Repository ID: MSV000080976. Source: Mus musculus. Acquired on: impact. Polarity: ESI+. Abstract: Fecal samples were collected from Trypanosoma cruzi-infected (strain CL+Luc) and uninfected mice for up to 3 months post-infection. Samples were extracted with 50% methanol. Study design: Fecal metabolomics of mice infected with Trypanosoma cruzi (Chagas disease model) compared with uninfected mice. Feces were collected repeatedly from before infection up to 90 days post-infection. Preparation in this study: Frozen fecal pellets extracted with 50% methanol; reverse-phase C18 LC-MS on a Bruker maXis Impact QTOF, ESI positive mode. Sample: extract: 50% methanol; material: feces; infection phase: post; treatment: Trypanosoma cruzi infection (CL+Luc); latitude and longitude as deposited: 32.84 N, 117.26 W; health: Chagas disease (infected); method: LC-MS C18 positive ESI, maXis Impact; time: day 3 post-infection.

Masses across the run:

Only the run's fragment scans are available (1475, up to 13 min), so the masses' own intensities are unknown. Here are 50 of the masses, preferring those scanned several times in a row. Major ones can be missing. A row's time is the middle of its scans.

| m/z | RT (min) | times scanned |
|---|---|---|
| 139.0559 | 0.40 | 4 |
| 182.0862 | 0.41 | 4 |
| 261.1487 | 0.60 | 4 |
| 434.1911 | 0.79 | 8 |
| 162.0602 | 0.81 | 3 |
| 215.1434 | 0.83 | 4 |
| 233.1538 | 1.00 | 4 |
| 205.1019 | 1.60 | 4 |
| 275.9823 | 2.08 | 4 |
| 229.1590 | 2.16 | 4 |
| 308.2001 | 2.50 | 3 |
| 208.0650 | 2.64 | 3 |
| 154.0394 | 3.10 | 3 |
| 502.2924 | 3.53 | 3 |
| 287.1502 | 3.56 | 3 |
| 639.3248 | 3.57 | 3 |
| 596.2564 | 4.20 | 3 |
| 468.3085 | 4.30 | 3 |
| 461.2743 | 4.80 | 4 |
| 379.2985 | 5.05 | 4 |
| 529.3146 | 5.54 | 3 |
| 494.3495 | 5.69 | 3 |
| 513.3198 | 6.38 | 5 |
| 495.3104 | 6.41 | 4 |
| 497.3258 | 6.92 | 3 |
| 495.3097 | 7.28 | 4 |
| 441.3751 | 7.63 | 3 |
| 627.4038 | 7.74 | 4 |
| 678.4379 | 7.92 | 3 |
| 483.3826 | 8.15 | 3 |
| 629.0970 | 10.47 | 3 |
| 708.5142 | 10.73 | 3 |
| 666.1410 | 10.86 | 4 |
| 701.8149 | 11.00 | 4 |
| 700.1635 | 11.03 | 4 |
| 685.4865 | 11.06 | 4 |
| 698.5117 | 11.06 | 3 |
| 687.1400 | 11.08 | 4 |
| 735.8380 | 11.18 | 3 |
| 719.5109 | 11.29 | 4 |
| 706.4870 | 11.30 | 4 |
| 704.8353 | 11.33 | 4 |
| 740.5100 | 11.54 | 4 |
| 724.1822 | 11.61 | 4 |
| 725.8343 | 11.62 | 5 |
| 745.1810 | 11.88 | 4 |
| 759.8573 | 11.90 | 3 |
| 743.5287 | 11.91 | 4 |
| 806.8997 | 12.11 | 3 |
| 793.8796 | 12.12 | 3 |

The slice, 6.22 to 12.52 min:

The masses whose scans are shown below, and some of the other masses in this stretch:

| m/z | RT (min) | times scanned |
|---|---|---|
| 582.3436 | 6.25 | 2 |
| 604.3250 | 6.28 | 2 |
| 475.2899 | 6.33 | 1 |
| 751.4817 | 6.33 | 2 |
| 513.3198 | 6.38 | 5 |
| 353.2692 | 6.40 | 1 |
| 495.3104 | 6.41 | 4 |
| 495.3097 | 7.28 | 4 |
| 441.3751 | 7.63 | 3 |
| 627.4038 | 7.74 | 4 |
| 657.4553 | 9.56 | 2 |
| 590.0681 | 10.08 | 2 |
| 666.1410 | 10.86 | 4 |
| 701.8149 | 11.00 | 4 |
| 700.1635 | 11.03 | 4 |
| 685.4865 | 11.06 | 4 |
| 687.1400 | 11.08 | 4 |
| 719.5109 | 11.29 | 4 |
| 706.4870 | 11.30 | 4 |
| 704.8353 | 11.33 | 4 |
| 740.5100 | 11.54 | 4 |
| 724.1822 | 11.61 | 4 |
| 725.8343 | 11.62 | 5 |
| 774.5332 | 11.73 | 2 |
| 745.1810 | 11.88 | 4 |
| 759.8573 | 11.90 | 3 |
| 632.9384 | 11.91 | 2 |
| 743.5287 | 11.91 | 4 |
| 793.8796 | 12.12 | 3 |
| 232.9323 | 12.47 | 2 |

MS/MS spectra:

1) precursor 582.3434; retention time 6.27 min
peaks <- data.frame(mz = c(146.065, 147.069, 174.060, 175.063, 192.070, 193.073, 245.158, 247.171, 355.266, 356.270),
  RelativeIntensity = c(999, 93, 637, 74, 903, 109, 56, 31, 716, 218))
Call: The ion is C34H48NO7+. This scan alone may not settle the call.

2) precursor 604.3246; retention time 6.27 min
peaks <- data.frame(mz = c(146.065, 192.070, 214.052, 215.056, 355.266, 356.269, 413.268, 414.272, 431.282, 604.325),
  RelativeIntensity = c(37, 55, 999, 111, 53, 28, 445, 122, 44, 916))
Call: Best ion formula, uncertain: C34H47NNaO7+. (p = 0.64).
Assigned peaks: 214.052 C12H8NO3+; 604.325 C34H47NNaO7+ precursor
Structure candidates for C34H47NO7 [M+Na]+, most likely first: 23% CC(CCC(=O)O)C1CCC2C3C(O)CC4CC(OC(=O)CC5C(=O)Nc6ccccc65)CCC4(C)C3CC(O)C12C (in silico); 77% other

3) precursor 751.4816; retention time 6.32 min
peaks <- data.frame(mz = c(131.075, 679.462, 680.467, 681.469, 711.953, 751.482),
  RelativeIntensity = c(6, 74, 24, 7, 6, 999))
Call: Best ion formula, uncertain: C36H72NaO14+. Another ion of the same compound would help confirm this. (p = 0.70)

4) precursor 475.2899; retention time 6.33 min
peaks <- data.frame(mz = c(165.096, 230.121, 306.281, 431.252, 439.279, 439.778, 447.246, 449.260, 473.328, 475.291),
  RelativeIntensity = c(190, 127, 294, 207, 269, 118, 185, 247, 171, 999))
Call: Unassigned.

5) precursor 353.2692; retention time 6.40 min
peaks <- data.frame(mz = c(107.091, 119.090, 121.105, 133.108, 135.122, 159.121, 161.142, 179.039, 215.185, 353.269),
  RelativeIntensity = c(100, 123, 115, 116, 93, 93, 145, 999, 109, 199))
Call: Best ion formula, uncertain: C21H37O4+. This scan alone may not settle the call. Much of the strong signal is not assigned to this ion.

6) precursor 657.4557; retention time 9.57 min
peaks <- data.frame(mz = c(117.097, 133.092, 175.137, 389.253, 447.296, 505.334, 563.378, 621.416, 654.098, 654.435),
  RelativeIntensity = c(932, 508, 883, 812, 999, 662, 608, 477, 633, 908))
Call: Best ion formula, uncertain: C34H66NaO10+. This spectrum alone may not be enough to confirm it.

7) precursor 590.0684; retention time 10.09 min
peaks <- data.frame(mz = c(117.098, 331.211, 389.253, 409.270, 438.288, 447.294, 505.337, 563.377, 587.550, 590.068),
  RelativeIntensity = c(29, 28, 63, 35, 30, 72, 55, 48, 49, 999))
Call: Reads as inorganic or metal-containing ion. This scan alone may not settle the call. (p = 0.78)

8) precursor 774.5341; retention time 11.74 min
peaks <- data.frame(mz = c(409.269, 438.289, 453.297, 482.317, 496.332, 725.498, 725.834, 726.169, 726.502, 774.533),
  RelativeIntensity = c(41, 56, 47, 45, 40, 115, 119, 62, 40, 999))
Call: No annotation.

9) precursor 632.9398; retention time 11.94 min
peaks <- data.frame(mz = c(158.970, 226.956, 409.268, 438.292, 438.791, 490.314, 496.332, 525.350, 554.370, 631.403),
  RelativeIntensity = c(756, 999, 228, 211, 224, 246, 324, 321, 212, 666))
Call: Reads as inorganic or metal-containing ion. This scan alone may not settle the call. (p = 0.70)

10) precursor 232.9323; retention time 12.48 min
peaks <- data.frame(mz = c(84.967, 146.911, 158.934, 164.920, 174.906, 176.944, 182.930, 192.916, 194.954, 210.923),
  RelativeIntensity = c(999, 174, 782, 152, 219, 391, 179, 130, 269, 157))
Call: Reads as inorganic or metal-containing ion. (p = 0.80)

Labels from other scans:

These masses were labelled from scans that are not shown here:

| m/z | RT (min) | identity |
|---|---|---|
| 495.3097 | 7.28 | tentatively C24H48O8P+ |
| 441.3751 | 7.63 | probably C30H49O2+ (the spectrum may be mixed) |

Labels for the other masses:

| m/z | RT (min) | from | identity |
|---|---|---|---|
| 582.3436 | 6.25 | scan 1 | probably C34H48NO7+ |
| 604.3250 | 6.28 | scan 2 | tentatively C34H47NNaO7+ |
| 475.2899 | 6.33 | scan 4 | not assigned |
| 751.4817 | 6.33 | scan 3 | tentatively C36H72NaO14+ |
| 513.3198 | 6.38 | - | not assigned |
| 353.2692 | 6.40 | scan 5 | tentatively C21H37O4+ (the spectrum may be mixed) |
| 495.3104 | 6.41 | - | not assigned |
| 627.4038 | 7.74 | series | likely an ethoxylated polymer, in a series with steps of C2H4O |
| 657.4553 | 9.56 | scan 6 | tentatively C34H66NaO10+, in a PEG-type series, so probably a contaminant |
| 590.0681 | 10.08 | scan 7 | probably an inorganic or metal-containing ion |
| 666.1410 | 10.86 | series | likely an ethoxylated polymer, in a series with steps of C2H4O |
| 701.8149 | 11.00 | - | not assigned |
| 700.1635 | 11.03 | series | likely an ethoxylated polymer, in a series with steps of C2H4O |
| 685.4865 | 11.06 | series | likely an ethoxylated polymer, in a series with steps of C2H4O |
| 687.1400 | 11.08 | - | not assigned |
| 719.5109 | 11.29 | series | likely an ethoxylated polymer, in a series with steps of C2H4O |
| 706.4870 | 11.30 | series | likely an ethoxylated polymer, in a series with steps of C2H4O |
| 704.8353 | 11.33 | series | likely an ethoxylated polymer, in a series with steps of C2H4O |
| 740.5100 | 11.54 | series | likely an ethoxylated polymer, in a series with steps of C2H4O |
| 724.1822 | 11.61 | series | likely an ethoxylated polymer, in a series with steps of C2H4O |
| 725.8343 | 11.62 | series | likely an ethoxylated polymer, in a series with steps of C2H4O |
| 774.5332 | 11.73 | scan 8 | not assigned |
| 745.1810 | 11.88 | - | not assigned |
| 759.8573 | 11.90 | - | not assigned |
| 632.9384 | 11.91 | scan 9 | probably an inorganic or metal-containing ion |
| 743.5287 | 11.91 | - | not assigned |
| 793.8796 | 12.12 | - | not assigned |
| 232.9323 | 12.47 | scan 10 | probably an inorganic or metal-containing ion |